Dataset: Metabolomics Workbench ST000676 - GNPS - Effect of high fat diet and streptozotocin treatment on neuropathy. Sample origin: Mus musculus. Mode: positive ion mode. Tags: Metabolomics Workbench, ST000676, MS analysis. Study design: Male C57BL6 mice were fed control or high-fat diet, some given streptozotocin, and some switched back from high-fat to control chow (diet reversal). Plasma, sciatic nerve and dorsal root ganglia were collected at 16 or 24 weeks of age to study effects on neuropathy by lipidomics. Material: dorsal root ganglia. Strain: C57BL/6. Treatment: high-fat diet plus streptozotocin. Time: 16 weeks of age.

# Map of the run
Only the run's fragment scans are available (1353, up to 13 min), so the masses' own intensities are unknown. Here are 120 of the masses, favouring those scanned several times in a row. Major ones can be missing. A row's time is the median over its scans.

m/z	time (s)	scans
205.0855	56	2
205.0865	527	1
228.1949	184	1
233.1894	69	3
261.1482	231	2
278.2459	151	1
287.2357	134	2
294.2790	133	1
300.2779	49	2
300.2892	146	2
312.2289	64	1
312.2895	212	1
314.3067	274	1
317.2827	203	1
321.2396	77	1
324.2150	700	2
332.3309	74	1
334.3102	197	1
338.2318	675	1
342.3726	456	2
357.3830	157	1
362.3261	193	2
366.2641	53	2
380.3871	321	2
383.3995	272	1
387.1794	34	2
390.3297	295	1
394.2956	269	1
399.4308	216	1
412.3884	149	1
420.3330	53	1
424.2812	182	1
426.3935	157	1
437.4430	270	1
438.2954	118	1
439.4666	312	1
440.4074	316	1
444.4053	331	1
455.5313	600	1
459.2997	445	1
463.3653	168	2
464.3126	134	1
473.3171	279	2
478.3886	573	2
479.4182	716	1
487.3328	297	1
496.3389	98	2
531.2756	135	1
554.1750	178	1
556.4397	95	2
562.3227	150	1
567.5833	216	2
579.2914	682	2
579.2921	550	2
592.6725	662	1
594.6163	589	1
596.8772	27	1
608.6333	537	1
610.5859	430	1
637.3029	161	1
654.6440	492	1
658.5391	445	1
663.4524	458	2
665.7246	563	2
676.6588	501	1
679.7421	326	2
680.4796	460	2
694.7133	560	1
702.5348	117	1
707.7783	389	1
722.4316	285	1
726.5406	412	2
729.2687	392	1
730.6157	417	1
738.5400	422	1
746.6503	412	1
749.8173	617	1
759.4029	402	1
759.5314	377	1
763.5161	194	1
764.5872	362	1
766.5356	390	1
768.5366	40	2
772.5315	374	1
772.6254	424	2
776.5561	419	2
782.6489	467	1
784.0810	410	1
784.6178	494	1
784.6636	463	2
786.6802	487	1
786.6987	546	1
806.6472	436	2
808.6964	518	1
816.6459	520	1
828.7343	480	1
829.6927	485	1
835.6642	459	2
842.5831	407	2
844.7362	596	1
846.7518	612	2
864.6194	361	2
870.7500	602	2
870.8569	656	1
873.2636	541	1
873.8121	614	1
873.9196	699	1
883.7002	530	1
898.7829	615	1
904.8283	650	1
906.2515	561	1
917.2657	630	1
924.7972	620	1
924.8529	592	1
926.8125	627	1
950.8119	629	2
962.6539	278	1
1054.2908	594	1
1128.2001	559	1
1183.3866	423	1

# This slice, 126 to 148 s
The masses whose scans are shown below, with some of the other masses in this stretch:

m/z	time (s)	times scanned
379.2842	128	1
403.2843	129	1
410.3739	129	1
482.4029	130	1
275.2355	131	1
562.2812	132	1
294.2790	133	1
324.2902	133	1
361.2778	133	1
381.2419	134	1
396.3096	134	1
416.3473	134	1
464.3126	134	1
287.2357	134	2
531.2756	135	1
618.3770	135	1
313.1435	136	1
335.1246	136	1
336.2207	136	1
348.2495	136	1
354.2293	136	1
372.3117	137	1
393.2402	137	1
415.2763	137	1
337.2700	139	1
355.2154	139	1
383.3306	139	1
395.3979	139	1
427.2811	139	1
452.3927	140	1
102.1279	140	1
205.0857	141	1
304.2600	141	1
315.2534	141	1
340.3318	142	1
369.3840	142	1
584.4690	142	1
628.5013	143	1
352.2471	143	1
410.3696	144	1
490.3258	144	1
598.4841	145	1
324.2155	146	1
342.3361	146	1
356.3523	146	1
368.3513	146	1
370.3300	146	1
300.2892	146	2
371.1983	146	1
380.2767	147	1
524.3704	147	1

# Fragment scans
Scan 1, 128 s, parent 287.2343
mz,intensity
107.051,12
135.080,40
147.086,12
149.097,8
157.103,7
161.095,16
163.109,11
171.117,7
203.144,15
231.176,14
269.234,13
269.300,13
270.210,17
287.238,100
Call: Best ion formula, uncertain: C20H31O+. This scan alone may not settle the call.

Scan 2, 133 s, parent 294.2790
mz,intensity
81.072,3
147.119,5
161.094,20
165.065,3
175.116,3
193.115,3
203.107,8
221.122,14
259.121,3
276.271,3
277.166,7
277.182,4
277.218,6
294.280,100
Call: Best ion formula, uncertain: C19H36NO+.

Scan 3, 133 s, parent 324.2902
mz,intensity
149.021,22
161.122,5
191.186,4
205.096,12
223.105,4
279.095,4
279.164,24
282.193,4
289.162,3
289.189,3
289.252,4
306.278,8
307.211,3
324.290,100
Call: Best ion formula, uncertain: C20H38NO2+. The call may need more than this one scan.

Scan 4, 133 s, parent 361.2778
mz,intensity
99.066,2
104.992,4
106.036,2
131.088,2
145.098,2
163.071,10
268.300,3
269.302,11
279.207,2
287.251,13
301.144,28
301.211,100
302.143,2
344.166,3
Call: Ranked ion formulas (unconfirmed): C17H37N4O4+ 0.26. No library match.

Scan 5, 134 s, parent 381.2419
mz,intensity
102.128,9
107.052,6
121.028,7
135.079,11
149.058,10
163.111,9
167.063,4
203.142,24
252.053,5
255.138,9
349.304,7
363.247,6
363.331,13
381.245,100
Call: Best ion formula, uncertain: C25H33O3+.

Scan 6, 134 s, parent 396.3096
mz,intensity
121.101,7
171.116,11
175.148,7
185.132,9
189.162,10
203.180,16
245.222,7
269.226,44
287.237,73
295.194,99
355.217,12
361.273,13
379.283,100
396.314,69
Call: Tentatively the lipid MG 20:4 (C23H38O4, [M+NH4]+).
Peak assignments:
- m/z 396.314 C23H42NO4+ precursor
- m/z 379.283 C23H39O4+
- m/z 361.273 C23H37O3+
- m/z 287.237 C20H31O+
- m/z 269.226 C20H29+
- m/z 203.180 C15H23+
- m/z 189.162 C14H21+
- m/z 185.132 C14H17+
- m/z 175.148 C13H19+
- m/z 171.116 C13H15+
- m/z 121.101 C9H13+

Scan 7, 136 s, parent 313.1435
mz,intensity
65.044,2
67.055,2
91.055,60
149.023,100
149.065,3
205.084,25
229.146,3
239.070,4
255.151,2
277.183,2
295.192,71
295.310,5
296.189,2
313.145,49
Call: Likely Benzyl butyl phthalate, CCCCOC(=O)c1ccccc1C(=O)OCc1ccccc1 or a close isomer (C19H20O4, [M+H]+). This scan alone may not settle the call.
Peak assignments:
- m/z 313.145 C19H21O4+ precursor
- m/z 149.023 C8H5O3+
- m/z 91.055 C7H7+

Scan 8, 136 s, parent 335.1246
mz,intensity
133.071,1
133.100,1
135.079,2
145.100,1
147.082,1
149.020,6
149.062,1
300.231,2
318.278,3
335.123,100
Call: Appears at about the same time as scan 7, and the two masses fit one molecule, C19H20O4, as [M+H]+ there and [M+Na]+ here. That would make the ion C19H20NaO4+.
Peak assignments:
- m/z 335.123 C19H20NaO4+ precursor
- m/z 149.020 C6H6NaO3+
- m/z 135.079 C7H12NaO+
- m/z 133.100 C10H13+
Possible structures for C19H20O4 [M+Na]+ (probability):
- C=CCOc1cc2c(cc1C(C)c1ccc(OC)cc1)OCO2 (0.12)
- none of these (0.88)

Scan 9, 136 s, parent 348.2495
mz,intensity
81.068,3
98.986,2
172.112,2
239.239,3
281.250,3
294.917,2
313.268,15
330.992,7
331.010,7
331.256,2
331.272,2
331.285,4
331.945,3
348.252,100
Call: Best ion formula, uncertain: C19H35NNaO3+. This ion alone may not settle the call.

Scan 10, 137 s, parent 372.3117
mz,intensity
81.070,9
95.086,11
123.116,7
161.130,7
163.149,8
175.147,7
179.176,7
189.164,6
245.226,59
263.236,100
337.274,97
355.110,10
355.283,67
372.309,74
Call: [M+NH4]+ of MG 18:2, C21H38O4.
Peak assignments:
- m/z 372.309 C21H42NO4+ precursor
- m/z 355.283 C21H39O4+
- m/z 337.274 C21H37O3+
- m/z 263.236 C18H31O+
- m/z 245.226 C18H29+
- m/z 189.164 C14H21+
- m/z 175.147 C13H19+
- m/z 163.149 C12H19+
- m/z 123.116 C9H15+
- m/z 95.086 C7H11+
- m/z 81.070 C6H9+

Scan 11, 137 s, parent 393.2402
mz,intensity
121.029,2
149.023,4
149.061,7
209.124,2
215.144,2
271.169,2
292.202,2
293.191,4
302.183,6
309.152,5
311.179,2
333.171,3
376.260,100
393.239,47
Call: Elutes with scan 10, and the two masses fit one molecule, C21H38O4, as [M+NH4]+ there and [M+K]+ here. The ion is then C21H38KO4+.

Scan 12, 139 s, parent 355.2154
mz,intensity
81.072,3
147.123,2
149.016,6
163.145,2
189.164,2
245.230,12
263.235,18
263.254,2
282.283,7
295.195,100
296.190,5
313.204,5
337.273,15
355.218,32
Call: Losses from the precursor: C2H4O2 to 295.195. Ranked ion formulas (unconfirmed): C17H31N4O2S+ 0.08. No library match.

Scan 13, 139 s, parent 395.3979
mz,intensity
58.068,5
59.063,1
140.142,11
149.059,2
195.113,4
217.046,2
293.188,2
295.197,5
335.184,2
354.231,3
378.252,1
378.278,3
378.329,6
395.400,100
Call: Best ion formula, uncertain: C25H51N2O+.

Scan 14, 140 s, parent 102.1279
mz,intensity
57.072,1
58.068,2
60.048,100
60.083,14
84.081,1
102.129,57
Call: Best ion formula, uncertain: C6H16N+.

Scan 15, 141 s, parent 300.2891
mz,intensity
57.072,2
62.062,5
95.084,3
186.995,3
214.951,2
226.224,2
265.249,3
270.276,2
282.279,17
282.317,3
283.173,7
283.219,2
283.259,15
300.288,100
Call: Composition C18H38NO2+; not identified further. This scan alone may not settle the call.

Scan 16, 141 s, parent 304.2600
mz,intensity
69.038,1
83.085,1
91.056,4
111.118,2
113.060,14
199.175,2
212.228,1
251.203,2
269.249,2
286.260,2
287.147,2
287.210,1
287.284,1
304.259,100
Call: By mass alone: 111.118 C8H15+, 83.085 C6H11+. No formula scored well. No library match.

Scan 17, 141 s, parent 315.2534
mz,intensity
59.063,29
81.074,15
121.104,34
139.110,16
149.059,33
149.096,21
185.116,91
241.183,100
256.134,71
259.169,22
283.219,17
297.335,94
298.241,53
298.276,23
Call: Best ion formula, uncertain: C18H35O4+.

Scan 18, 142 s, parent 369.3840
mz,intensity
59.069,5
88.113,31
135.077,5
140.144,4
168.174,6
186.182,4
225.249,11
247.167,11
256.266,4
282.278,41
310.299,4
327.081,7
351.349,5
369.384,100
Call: Best ion formula, uncertain: C23H49N2O+. This scan alone may not settle the call.
Peak assignments:
- m/z 369.384 C23H49N2O+ precursor
- m/z 282.278 C18H36NO+
- m/z 168.174 C11H22N+
- m/z 140.144 C9H18N+
- m/z 88.113 C5H14N+
Possible structures for C23H49N2O [M]+ (probability):
- diethyl-[2-(hexadecanoylamino)ethyl]-methylazanium, CCCCCCCCCCCCCCCC(=O)NCC[N+](C)(CC)CC (0.11)
- none of these (0.89)

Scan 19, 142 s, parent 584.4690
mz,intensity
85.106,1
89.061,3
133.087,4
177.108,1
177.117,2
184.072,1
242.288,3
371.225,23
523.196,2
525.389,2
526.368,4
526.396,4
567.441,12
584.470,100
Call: [M+NH4]+ of C30H62O9; a weak lead is CCCCCCCCCCCCCCOCCOCCOCCOCCOCCOCCOCCOCCO or something close to it. This scan alone may not settle the call.
Peak assignments:
- m/z 584.470 C30H66NO9+ precursor
- m/z 526.396 C26H56NO9+
- m/z 371.225 C16H35O9+
- m/z 133.087 C6H13O3+
- m/z 89.061 C4H9O2+

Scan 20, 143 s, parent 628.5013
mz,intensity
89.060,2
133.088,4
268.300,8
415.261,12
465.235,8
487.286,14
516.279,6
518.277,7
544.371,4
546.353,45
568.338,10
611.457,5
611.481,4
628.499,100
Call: Composition C32H70NO10+; not identified further. This scan alone may not settle the call.

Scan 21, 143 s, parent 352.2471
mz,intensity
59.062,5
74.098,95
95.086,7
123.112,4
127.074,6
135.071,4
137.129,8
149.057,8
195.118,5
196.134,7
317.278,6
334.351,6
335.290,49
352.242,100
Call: Composition C20H34NO4+; not identified further. This scan alone may not settle the call.

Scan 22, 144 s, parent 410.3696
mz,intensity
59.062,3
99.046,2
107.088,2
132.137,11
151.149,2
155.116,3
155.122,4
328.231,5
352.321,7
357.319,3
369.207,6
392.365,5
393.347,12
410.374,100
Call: By mass alone: 132.137 C7H18NO+. No formula scored well. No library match.

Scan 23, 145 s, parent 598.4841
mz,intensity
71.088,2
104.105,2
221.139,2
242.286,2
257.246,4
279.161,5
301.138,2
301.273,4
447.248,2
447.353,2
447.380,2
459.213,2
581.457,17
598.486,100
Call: Losses from the precursor: NH3 to 581.457. No formula scored well. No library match.

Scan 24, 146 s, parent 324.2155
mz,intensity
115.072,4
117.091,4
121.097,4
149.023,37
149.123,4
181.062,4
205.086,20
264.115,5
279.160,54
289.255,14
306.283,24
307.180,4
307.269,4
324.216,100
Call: Composition C18H30NO4+; not identified further. This scan alone may not settle the call.
Peak assignments:
- m/z 324.216 C18H30NO4+ precursor
- m/z 279.160 C16H23O4+
- m/z 149.023 C8H5O3+
- m/z 117.091 C6H13O2+

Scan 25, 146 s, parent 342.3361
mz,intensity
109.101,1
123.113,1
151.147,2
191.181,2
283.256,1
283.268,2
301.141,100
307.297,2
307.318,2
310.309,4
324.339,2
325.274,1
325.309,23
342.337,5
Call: Composition C21H44NO2+; not identified further. This scan alone may not settle the call. Some main peaks are unassigned, so the spectrum may be mixed.

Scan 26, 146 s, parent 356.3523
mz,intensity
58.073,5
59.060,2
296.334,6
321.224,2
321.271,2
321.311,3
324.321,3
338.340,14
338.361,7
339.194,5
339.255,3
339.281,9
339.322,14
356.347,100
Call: By mass alone: 59.060 C2H7N2+. No formula scored well. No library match.

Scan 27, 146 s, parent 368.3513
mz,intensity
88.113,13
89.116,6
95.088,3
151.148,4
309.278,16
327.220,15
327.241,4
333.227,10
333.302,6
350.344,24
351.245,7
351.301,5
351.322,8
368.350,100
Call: Composition C23H46NO2+; not identified further.

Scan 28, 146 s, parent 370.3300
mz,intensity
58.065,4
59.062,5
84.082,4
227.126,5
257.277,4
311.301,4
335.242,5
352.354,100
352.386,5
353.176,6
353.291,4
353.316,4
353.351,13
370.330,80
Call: Best ion formula, uncertain: C22H44NO3+. This ion alone may not settle the call.

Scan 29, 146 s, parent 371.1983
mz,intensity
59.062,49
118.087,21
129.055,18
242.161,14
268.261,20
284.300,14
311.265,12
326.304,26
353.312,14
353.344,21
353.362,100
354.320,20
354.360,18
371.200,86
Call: By mass alone: 129.055 C6H9O3+, 118.087 C5H12NO2+. No formula scored well. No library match.

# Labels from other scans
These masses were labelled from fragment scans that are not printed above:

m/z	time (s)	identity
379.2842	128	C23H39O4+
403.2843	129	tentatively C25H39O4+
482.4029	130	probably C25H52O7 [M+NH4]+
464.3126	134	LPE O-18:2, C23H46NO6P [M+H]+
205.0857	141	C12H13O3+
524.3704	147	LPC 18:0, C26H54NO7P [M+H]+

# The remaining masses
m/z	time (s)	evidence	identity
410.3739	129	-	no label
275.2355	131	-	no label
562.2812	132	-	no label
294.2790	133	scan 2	tentatively C19H36NO+
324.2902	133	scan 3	tentatively C20H38NO2+
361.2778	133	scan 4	no label
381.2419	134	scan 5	tentatively C25H33O3+
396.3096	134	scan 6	tentatively MG 20:4, C23H38O4 [M+NH4]+
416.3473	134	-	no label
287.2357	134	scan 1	tentatively C20H31O+
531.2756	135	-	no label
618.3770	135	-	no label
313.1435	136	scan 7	likely Benzyl butyl phthalate or an isomer, C19H20O4 [M+H]+, usually a lab contaminant
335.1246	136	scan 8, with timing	probably [M+Na]+ of the molecule that gives 313.1435 (likely Benzyl butyl phthalate or an isomer), usually a lab contaminant
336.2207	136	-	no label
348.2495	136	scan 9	tentatively C19H35NNaO3+
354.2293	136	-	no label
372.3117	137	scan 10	MG 18:2, C21H38O4 [M+NH4]+
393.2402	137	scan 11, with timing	probably [M+K]+ of the molecule that gives 372.3117 (MG 18:2)
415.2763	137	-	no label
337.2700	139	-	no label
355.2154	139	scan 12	no label
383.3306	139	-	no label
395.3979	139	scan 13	tentatively C25H51N2O+
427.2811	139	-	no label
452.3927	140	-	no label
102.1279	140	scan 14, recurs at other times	tentatively C6H16N+ (perhaps background, or a peak's tail)
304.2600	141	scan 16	no label
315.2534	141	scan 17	tentatively C18H35O4+
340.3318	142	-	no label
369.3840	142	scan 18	tentatively C23H49N2O+
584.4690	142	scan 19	tentatively CCCCCCCCCCCCCCOCCOCCOCCOCCOCCOCCOCCOCCO or an isomer, C30H62O9 [M+NH4]+, usually a lab contaminant
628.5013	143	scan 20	probably C32H70NO10+
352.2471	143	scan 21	probably C20H34NO4+
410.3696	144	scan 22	no label
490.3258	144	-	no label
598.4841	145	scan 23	no label
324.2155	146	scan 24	probably C18H30NO4+
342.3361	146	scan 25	probably C21H44NO2+ (the spectrum may be mixed)
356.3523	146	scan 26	no label
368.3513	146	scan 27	probably C23H46NO2+
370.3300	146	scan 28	tentatively C22H44NO3+
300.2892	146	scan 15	probably C18H38NO2+
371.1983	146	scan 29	no label
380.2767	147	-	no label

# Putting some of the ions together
- At 136 s, 2 masses probably come from one molecule, likely Benzyl butyl phthalate or an isomer (C19H20O4), usually a lab contaminant: 313.1435 [M+H]+ and 335.1246 [M+Na]+.
- At 137 s, 2 masses probably come from one molecule, MG 18:2 (C21H38O4): 372.3117 [M+NH4]+ and 393.2402 [M+K]+.